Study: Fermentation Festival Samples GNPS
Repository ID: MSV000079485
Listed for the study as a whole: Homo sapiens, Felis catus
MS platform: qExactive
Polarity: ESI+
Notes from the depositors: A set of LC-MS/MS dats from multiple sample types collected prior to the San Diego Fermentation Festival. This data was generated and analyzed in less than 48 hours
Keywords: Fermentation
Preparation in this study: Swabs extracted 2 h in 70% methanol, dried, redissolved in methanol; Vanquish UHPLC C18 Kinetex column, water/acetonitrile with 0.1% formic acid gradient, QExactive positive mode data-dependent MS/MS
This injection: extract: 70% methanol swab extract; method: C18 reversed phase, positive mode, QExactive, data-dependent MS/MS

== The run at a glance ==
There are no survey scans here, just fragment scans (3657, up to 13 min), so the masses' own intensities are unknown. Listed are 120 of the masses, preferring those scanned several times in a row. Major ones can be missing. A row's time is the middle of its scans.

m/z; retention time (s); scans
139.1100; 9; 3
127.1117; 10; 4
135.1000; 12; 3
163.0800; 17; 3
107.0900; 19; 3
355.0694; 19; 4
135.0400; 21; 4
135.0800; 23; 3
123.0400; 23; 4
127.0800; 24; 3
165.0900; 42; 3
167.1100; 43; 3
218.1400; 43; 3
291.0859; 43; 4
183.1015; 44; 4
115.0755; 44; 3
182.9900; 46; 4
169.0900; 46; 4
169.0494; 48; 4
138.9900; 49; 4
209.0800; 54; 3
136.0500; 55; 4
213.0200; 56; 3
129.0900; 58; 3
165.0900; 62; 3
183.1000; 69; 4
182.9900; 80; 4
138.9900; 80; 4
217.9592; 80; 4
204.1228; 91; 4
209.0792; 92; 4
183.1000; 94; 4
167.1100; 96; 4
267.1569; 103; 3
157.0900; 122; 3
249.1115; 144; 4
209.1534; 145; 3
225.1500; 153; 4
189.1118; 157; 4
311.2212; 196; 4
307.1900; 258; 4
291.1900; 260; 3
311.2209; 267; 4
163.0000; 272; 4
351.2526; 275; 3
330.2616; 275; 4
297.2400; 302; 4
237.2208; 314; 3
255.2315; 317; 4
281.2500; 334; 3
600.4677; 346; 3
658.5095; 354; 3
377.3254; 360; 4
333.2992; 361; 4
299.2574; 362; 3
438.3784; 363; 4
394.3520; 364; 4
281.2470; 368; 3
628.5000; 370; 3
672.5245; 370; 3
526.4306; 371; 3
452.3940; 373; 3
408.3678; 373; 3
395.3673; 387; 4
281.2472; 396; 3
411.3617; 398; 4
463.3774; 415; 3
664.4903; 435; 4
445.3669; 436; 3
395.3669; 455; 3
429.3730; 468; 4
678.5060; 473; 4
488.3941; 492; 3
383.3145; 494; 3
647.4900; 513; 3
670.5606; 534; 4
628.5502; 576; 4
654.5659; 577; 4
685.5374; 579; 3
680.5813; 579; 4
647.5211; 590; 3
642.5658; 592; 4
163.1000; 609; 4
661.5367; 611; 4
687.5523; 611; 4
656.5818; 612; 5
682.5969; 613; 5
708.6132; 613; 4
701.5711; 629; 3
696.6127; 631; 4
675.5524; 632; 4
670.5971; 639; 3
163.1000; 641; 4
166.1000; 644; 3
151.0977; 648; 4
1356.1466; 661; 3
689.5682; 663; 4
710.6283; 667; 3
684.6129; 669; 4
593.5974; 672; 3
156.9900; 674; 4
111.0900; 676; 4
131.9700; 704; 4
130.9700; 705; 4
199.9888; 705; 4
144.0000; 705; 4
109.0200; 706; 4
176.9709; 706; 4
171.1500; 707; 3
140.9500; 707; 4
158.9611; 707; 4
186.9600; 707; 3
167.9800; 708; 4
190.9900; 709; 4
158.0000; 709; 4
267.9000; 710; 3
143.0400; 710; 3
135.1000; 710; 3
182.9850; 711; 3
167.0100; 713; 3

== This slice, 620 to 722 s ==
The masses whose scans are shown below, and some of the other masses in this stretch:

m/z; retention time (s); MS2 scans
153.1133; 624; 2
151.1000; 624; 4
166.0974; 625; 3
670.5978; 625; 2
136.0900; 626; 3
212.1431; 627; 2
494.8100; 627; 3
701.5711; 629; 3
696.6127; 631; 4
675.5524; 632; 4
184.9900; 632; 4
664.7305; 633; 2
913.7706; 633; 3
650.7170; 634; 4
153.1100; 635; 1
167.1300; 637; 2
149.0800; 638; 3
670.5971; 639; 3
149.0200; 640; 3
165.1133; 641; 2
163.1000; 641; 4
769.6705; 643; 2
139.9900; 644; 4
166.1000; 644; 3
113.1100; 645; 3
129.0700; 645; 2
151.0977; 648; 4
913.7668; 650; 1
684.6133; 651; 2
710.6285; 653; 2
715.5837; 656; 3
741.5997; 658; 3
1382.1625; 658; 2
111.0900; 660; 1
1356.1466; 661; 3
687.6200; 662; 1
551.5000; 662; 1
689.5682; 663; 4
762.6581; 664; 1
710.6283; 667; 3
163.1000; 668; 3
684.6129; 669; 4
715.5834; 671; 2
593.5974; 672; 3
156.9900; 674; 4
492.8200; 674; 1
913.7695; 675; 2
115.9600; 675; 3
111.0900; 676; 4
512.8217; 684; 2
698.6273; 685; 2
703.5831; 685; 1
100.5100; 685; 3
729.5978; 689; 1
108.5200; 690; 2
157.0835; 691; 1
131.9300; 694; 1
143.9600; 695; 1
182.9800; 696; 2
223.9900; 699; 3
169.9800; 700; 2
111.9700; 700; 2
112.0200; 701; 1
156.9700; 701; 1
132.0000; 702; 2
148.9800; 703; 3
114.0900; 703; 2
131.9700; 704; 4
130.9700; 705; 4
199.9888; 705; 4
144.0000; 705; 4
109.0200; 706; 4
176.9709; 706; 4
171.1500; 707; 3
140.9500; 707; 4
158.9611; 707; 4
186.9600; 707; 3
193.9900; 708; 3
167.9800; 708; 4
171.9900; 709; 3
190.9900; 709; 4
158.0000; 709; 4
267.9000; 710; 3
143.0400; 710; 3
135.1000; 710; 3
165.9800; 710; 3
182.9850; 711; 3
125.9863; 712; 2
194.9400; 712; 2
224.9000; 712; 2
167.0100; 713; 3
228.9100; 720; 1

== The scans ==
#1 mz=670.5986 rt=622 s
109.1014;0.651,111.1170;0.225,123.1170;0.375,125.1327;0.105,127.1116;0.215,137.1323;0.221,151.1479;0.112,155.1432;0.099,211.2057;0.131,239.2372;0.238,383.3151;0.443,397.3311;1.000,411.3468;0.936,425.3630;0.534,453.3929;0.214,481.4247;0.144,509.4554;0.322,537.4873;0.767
triacylglycerol; TG 37:0; C40H76O6; [M+NH4]+. Sum composition; the individual chains are not resolved.
Peak formulas, by exact mass: 109.1014: C8H13+; 111.1170: C8H15+; 123.1170: C9H15+; 125.1327: C9H17+; 127.1116: C8H15O+; 137.1323: C10H17+; 151.1479: C11H19+; 155.1432: C10H19O+; 211.2057: C14H27O+; 239.2372: C16H31O+; 383.3151: C23H43O4+; 397.3311: C24H45O4+; 411.3468: C25H47O4+; 425.3630: C26H49O4+; 453.3929: C28H53O4+; 481.4247: C30H57O4+; 509.4554: C32H61O4+; 537.4873: C34H65O4+

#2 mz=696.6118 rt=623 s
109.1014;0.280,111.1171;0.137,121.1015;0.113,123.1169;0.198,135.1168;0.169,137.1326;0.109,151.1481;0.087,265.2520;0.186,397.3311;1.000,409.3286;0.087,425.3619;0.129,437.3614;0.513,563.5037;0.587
triacylglycerol; TG 39:1; C42H78O6; [M+NH4]+. Only the total of carbons and double bonds is known.
Peak formulas, by exact mass: 109.1014: C8H13+; 111.1171: C8H15+; 121.1015: C9H13+; 123.1169: C9H15+; 135.1168: C10H15+; 137.1326: C10H17+; 151.1481: C11H19+; 265.2520: C18H33O+; 397.3311: C24H45O4+; 425.3619: C26H49O4+; 437.3614: C27H49O4+; 563.5037: C36H67O4+

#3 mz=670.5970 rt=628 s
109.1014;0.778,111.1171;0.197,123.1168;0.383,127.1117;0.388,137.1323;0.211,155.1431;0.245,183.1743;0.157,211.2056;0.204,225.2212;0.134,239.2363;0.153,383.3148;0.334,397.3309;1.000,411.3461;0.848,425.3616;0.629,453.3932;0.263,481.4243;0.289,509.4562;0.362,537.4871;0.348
[M+NH4]+ of TG 37:0, C40H76O6 (rule-based lipid annotation). Only the total of carbons and double bonds is known.
Peak formulas, by exact mass: 109.1014: C8H13+; 111.1171: C8H15+; 123.1168: C9H15+; 127.1117: C8H15O+; 137.1323: C10H17+; 155.1431: C10H19O+; 183.1743: C12H23O+; 211.2056: C14H27O+; 225.2212: C15H29O+; 239.2363: C16H31O+; 383.3148: C23H43O4+; 397.3309: C24H45O4+; 411.3461: C25H47O4+; 425.3616: C26H49O4+; 453.3932: C28H53O4+; 481.4243: C30H57O4+; 509.4562: C32H61O4+; 537.4871: C34H65O4+

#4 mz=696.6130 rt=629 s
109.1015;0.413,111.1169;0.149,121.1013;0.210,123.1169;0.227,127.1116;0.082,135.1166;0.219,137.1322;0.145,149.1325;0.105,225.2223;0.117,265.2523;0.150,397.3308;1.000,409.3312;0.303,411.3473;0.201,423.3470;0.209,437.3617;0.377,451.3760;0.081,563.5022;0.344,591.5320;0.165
triacylglycerol; TG 39:1; C42H78O6; [M+NH4]+. Sum composition; the individual chains are not resolved.
Peak formulas, by exact mass: 109.1015: C8H13+; 111.1169: C8H15+; 121.1013: C9H13+; 123.1169: C9H15+; 127.1116: C8H15O+; 135.1166: C10H15+; 137.1322: C10H17+; 149.1325: C11H17+; 265.2523: C18H33O+; 397.3308: C24H45O4+; 409.3312: C25H45O4+; 411.3473: C25H47O4+; 423.3470: C26H47O4+; 437.3617: C27H49O4+; 451.3760: C28H51O4+; 563.5022: C36H67O4+; 591.5320: C38H71O4+

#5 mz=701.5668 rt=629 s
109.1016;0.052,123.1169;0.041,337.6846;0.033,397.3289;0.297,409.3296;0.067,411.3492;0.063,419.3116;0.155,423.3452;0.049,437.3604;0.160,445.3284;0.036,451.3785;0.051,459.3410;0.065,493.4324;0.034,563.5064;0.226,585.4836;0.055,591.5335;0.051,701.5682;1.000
By mass alone: 123.1169 C9H15+, 109.1016 C8H13+.

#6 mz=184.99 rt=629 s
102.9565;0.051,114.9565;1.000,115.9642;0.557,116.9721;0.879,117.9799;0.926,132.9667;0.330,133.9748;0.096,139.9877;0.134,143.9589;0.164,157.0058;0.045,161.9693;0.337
Likely inorganic or metal-containing ion.

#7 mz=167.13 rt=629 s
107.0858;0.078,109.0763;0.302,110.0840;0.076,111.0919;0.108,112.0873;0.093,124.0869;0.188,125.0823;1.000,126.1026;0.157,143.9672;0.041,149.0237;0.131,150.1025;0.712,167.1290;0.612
By mass alone: 150.1025 C8H12N3+, 126.1026 C6H12N3+, 125.0823 C5H9N4+, 124.0869 C6H10N3+, 111.0919 C6H11N2+, 109.0763 C6H9N2+, 107.0858 C8H11+.

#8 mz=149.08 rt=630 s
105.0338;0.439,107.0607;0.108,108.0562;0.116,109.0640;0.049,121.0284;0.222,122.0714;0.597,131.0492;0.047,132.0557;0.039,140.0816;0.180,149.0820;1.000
Not annotated.

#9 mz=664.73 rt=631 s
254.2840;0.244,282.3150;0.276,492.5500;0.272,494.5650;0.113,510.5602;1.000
Unassigned.

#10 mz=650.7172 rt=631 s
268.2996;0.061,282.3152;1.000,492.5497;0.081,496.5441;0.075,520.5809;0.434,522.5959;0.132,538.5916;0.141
Unassigned.

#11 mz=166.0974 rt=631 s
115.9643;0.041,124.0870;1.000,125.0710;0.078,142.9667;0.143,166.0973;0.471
By mass alone: 125.0710 C6H9N2O+, 124.0870 C6H10N3+.

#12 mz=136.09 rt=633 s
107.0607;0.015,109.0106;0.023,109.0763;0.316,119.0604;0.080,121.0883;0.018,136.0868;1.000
Unknown.

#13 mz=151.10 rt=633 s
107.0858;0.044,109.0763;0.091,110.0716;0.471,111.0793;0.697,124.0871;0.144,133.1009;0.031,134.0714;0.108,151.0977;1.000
By mass alone: 109.0763 C6H9N2+, 107.0858 C8H11+.

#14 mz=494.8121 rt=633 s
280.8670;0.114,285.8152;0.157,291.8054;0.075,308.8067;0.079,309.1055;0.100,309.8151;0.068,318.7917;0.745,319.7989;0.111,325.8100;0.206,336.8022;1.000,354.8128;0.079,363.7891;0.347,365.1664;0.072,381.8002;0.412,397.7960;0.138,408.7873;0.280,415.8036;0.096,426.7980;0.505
Likely inorganic or metal-containing ion.

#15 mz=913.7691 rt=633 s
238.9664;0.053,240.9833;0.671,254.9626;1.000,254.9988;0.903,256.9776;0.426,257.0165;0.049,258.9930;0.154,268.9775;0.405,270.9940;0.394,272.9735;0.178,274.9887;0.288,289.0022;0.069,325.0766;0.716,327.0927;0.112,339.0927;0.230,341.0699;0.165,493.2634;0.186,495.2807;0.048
Ion formula probably C57H102NO7+. The selected precursor is its M+1 isotope peak.

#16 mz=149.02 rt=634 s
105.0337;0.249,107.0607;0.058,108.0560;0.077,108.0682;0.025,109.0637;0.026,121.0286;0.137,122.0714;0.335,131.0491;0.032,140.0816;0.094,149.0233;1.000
No annotation.

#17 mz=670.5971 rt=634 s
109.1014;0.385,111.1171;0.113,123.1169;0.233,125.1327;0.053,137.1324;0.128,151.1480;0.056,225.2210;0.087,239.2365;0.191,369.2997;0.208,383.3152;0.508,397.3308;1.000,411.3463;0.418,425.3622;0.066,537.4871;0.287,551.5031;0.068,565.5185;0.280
Lipid: TG 37:0 (C40H76O6, [M+NH4]+).
Peak formulas, by exact mass: 109.1014: C8H13+; 111.1171: C8H15+; 123.1169: C9H15+; 125.1327: C9H17+; 137.1324: C10H17+; 151.1480: C11H19+; 225.2210: C15H29O+; 239.2365: C16H31O+; 369.2997: C22H41O4+; 383.3152: C23H43O4+; 397.3308: C24H45O4+; 411.3463: C25H47O4+; 425.3622: C26H49O4+; 537.4871: C34H65O4+; 551.5031: C35H67O4+; 565.5185: C36H69O4+

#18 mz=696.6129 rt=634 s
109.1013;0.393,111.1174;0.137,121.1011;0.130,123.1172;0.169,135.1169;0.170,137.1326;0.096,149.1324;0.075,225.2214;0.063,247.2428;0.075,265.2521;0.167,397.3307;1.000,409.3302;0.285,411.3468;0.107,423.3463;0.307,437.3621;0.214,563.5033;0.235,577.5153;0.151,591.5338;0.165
Level 3: TG 39:1 | C42H78O6 | [M+NH4]+. Sum composition; the individual chains are not resolved.
Peak formulas, by exact mass: 109.1013: C8H13+; 111.1174: C8H15+; 121.1011: C9H13+; 123.1172: C9H15+; 135.1169: C10H15+; 137.1326: C10H17+; 149.1324: C11H17+; 225.2214: C15H29O+; 247.2428: C18H31+; 265.2521: C18H33O+; 397.3307: C24H45O4+; 409.3302: C25H45O4+; 411.3468: C25H47O4+; 423.3463: C26H47O4+; 437.3621: C27H49O4+; 563.5033: C36H67O4+; 591.5338: C38H71O4+

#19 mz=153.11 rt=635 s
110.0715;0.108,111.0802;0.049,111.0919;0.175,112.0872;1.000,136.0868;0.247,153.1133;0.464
Unknown.

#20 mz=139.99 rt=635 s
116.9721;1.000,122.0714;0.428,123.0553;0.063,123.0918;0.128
Unknown.

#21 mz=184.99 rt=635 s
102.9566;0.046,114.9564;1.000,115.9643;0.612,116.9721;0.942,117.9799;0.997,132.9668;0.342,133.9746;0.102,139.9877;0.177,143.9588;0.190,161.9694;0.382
Likely inorganic or metal-containing ion.

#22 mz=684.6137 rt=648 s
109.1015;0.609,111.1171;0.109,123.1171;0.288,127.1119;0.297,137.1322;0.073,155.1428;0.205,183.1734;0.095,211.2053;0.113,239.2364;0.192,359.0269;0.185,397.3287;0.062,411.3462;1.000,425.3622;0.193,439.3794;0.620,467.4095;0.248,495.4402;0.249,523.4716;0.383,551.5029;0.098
[M+NH4]+ of TG 38:0, C41H78O6 (rule-based lipid annotation). Sum composition; the individual chains are not resolved.
Peak formulas, by exact mass: 109.1015: C8H13+; 111.1171: C8H15+; 123.1171: C9H15+; 127.1119: C8H15O+; 137.1322: C10H17+; 155.1428: C10H19O+; 183.1734: C12H23O+; 211.2053: C14H27O+; 239.2364: C16H31O+; 411.3462: C25H47O4+; 425.3622: C26H49O4+; 439.3794: C27H51O4+; 467.4095: C29H55O4+; 495.4402: C31H59O4+; 523.4716: C33H63O4+; 551.5029: C35H67O4+

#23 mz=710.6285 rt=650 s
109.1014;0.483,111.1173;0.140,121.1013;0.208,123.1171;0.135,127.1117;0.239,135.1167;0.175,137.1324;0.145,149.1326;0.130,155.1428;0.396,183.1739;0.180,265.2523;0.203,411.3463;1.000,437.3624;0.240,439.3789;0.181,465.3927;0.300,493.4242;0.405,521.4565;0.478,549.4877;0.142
Lipid: TG 40:1 (C43H80O6, [M+NH4]+). Only the total of carbons and double bonds is known.
Peak formulas, by exact mass: 109.1014: C8H13+; 111.1173: C8H15+; 121.1013: C9H13+; 123.1171: C9H15+; 127.1117: C8H15O+; 135.1167: C10H15+; 137.1324: C10H17+; 149.1326: C11H17+; 155.1428: C10H19O+; 183.1739: C12H23O+; 265.2523: C18H33O+; 411.3463: C25H47O4+; 437.3624: C27H49O4+; 439.3789: C27H51O4+; 465.3927: C29H53O4+; 493.4242: C31H57O4+; 521.4565: C33H61O4+; 549.4877: C35H65O4+

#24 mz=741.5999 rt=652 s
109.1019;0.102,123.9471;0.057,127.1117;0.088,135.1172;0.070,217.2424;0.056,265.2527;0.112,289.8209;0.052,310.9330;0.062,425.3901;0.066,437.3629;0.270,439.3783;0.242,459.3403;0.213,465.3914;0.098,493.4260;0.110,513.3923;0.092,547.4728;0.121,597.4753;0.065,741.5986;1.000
By mass alone: 135.1172 C10H15+, 127.1117 C8H15O+.

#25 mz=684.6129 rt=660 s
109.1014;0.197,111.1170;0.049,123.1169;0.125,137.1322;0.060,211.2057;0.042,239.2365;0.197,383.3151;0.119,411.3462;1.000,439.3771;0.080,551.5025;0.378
[M+NH4]+ of TG 38:0, C41H78O6 (rule-based lipid annotation). Sum composition; the individual chains are not resolved.
Peak formulas, by exact mass: 109.1014: C8H13+; 111.1170: C8H15+; 123.1169: C9H15+; 137.1322: C10H17+; 211.2057: C14H27O+; 239.2365: C16H31O+; 383.3151: C23H43O4+; 411.3462: C25H47O4+; 439.3771: C27H51O4+; 551.5025: C35H67O4+

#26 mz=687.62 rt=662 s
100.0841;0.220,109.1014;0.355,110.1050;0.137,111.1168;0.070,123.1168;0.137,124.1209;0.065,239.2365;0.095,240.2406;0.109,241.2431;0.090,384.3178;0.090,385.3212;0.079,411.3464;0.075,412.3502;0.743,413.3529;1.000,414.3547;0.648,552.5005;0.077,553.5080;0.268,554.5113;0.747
By mass alone: 123.1168 C9H15+, 111.1168 C8H15+, 109.1014 C8H13+.

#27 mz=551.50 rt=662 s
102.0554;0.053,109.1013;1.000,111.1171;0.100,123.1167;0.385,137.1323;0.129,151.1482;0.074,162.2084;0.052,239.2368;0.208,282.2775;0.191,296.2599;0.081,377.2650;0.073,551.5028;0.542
By mass alone: 151.1482 C11H19+, 137.1323 C10H17+, 123.1167 C9H15+, 111.1171 C8H15+, 109.1013 C8H13+, 102.0554 C4H8NO2+.

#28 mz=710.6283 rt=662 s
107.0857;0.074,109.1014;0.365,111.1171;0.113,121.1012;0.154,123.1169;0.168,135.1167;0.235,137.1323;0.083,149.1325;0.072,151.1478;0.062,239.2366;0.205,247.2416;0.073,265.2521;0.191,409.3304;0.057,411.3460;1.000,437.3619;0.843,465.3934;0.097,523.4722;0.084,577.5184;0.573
Lipid: TG 40:1 (C43H80O6, [M+NH4]+).
Peak formulas, by exact mass: 107.0857: C8H11+; 109.1014: C8H13+; 111.1171: C8H15+; 121.1012: C9H13+; 123.1169: C9H15+; 135.1167: C10H15+; 137.1323: C10H17+; 149.1325: C11H17+; 151.1478: C11H19+; 239.2366: C16H31O+; 247.2416: C18H31+; 265.2521: C18H33O+; 409.3304: C25H45O4+; 411.3460: C25H47O4+; 437.3619: C27H49O4+; 465.3934: C29H53O4+; 523.4722: C33H63O4+; 577.5184: C37H69O4+

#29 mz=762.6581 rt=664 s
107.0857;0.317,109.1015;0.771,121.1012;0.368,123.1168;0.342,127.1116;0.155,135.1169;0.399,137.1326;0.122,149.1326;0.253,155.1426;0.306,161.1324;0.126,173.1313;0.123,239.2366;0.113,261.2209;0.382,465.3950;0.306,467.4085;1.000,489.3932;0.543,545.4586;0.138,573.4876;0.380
[M+NH4]+ of TG 44:3, C47H84O6 (rule-based lipid annotation). Sum composition; the individual chains are not resolved.
Peak formulas, by exact mass: 107.0857: C8H11+; 109.1015: C8H13+; 121.1012: C9H13+; 123.1168: C9H15+; 127.1116: C8H15O+; 135.1169: C10H15+; 137.1326: C10H17+; 149.1326: C11H17+; 155.1426: C10H19O+; 161.1324: C12H17+; 239.2366: C16H31O+; 261.2209: C18H29O+; 465.3950: C29H53O4+; 467.4085: C29H55O4+; 489.3932: C31H53O4+; 545.4586: C35H61O4+; 573.4876: C37H65O4+

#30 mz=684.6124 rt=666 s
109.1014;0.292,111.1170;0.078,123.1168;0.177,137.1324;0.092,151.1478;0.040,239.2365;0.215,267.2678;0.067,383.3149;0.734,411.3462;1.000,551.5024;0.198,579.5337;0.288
Level 3: TG 38:0 | C41H78O6 | [M+NH4]+.
Peak formulas, by exact mass: 109.1014: C8H13+; 111.1170: C8H15+; 123.1168: C9H15+; 137.1324: C10H17+; 151.1478: C11H19+; 239.2365: C16H31O+; 267.2678: C18H35O+; 383.3149: C23H43O4+; 411.3462: C25H47O4+; 551.5024: C35H67O4+; 579.5337: C37H71O4+

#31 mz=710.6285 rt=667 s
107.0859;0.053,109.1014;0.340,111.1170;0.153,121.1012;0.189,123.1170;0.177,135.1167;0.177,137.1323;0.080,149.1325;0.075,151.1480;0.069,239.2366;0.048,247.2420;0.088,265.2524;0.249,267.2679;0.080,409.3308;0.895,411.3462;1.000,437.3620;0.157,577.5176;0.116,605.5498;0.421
[M+NH4]+ of TG 40:1, C43H80O6 (rule-based lipid annotation).
Peak formulas, by exact mass: 107.0859: C8H11+; 109.1014: C8H13+; 111.1170: C8H15+; 121.1012: C9H13+; 123.1170: C9H15+; 135.1167: C10H15+; 137.1323: C10H17+; 149.1325: C11H17+; 151.1480: C11H19+; 239.2366: C16H31O+; 247.2420: C18H31+; 265.2524: C18H33O+; 267.2679: C18H35O+; 409.3308: C25H45O4+; 411.3462: C25H47O4+; 437.3620: C27H49O4+; 577.5176: C37H69O4+; 605.5498: C39H73O4+

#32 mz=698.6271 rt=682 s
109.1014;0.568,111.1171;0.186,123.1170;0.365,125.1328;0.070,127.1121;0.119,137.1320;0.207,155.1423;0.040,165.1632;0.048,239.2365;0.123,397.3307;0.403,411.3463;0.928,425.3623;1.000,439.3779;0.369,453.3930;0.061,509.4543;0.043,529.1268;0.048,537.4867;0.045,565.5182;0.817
Lipid: TG 39:0 (C42H80O6, [M+NH4]+). Sum composition; the individual chains are not resolved.
Peak formulas, by exact mass: 109.1014: C8H13+; 111.1171: C8H15+; 123.1170: C9H15+; 125.1328: C9H17+; 127.1121: C8H15O+; 137.1320: C10H17+; 155.1423: C10H19O+; 165.1632: C12H21+; 239.2365: C16H31O+; 397.3307: C24H45O4+; 411.3463: C25H47O4+; 425.3623: C26H49O4+; 439.3779: C27H51O4+; 453.3930: C28H53O4+; 509.4543: C32H61O4+; 537.4867: C34H65O4+; 565.5182: C36H69O4+

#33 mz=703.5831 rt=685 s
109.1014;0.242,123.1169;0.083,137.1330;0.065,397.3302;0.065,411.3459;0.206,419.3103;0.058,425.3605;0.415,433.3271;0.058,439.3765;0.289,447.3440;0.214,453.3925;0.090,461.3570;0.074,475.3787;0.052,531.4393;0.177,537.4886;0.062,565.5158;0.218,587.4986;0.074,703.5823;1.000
Elutes with scan 32, and together they fit one molecule, C42H80O6, as [M+NH4]+ there and [M+Na]+ here. Without that clue: By mass alone: 137.1330 C10H17+, 123.1169 C9H15+, 109.1014 C8H13+.

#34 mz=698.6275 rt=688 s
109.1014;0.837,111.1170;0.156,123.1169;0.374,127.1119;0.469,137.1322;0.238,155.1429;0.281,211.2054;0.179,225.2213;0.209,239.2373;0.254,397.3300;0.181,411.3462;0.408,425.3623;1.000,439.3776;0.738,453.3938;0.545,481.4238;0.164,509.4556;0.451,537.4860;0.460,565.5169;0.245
triacylglycerol; TG 39:0; C42H80O6; [M+NH4]+.
Peak formulas, by exact mass: 109.1014: C8H13+; 111.1170: C8H15+; 123.1169: C9H15+; 127.1119: C8H15O+; 137.1322: C10H17+; 155.1429: C10H19O+; 211.2054: C14H27O+; 225.2213: C15H29O+; 239.2373: C16H31O+; 397.3300: C24H45O4+; 411.3462: C25H47O4+; 425.3623: C26H49O4+; 439.3776: C27H51O4+; 453.3938: C28H53O4+; 481.4238: C30H57O4+; 509.4556: C32H61O4+; 537.4860: C34H65O4+; 565.5169: C36H69O4+

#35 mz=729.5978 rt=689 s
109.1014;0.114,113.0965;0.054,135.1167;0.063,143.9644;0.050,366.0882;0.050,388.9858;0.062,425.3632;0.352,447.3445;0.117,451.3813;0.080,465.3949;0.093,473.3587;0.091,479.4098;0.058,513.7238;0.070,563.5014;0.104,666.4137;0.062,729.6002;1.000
By mass alone: 135.1167 C10H15+, 113.0965 C7H13O+, 109.1014 C8H13+.

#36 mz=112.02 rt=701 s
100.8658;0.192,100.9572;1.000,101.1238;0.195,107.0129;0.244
Likely inorganic or metal-containing ion.

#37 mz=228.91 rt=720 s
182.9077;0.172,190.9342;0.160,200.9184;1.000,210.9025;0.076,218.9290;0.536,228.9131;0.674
Likely inorganic or metal-containing ion.

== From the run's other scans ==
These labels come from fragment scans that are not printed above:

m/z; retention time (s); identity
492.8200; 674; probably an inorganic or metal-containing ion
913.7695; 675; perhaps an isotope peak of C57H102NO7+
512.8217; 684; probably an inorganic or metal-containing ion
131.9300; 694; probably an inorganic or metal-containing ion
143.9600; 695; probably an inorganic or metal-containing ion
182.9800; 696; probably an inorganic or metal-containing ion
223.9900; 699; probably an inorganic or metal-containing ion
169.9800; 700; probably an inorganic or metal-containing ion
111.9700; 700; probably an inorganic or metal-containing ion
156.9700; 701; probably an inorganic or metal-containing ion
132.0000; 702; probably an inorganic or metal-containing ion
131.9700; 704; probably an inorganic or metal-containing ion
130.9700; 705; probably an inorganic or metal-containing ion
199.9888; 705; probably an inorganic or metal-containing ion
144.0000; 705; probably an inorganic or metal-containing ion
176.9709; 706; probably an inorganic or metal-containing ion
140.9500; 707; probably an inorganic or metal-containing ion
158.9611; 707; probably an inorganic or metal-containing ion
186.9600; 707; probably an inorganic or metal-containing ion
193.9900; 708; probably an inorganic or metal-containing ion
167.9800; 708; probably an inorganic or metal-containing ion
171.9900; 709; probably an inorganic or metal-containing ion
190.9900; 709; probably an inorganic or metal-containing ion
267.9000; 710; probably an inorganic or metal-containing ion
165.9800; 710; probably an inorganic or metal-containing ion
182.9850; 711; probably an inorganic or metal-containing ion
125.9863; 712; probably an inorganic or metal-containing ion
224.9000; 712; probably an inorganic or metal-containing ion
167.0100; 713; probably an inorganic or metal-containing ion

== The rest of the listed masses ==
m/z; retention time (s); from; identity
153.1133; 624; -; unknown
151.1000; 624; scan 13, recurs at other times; unknown (perhaps background, or a peak's tail)
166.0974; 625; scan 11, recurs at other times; unknown (perhaps background, or a peak's tail)
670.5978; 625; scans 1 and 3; TG 37:0, C40H76O6 [M+NH4]+
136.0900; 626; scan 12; unknown
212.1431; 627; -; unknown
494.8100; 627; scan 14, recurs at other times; probably an inorganic or metal-containing ion (perhaps background, or a peak's tail)
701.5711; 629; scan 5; unknown
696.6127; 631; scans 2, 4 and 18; TG 39:1, C42H78O6 [M+NH4]+
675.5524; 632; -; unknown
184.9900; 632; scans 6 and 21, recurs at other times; probably an inorganic or metal-containing ion (perhaps background, or a peak's tail)
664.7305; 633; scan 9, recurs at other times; unknown (perhaps background, or a peak's tail)
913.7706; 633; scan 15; perhaps an isotope peak of C57H102NO7+
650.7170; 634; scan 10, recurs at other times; unknown (perhaps background, or a peak's tail)
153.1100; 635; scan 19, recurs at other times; unknown (perhaps background, or a peak's tail)
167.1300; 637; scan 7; unknown
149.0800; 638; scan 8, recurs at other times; unknown (perhaps background, or a peak's tail)
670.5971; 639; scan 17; TG 37:0, C40H76O6 [M+NH4]+
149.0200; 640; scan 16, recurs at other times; unknown (perhaps background, or a peak's tail)
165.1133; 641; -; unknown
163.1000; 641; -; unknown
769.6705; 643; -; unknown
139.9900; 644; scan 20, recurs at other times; unknown (perhaps background, or a peak's tail)
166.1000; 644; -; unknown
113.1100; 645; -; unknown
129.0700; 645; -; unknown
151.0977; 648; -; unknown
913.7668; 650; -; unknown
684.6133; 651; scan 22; TG 38:0, C41H78O6 [M+NH4]+
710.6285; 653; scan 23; TG 40:1, C43H80O6 [M+NH4]+
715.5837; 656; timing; probably [M+Na]+ of the molecule that gives 710.6285 (TG 40:1)
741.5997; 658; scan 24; unknown
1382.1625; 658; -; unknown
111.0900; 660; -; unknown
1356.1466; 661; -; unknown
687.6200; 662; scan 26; unknown
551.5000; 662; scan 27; unknown
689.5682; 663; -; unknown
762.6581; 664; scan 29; TG 44:3, C47H84O6 [M+NH4]+
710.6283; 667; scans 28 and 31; TG 40:1, C43H80O6 [M+NH4]+
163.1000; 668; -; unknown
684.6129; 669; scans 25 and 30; TG 38:0, C41H78O6 [M+NH4]+
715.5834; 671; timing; probably [M+Na]+ of the molecule that gives 710.6283 (TG 40:1)
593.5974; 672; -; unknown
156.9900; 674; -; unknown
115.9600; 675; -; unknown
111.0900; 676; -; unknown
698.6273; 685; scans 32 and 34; TG 39:0, C42H80O6 [M+NH4]+
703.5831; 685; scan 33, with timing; probably [M+Na]+ of the molecule that gives 698.6273 (TG 39:0)
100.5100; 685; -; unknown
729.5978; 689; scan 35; unknown
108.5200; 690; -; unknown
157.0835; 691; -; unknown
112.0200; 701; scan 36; probably an inorganic or metal-containing ion
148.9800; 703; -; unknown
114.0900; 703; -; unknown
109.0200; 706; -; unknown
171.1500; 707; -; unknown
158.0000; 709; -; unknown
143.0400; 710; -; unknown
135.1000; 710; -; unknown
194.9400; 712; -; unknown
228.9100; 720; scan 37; probably an inorganic or metal-containing ion

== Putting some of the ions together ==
- At 653 s, 2 masses probably come from one molecule, TG 40:1 (C43H80O6): 710.6285 [M+NH4]+ and 715.5837 [M+Na]+.
- At 667 s, 2 masses probably come from one molecule, TG 40:1 (C43H80O6): 710.6283 [M+NH4]+ and 715.5834 [M+Na]+.
- At 685 s, 2 masses probably come from one molecule, TG 39:0 (C42H80O6): 698.6273 [M+NH4]+ and 703.5831 [M+Na]+.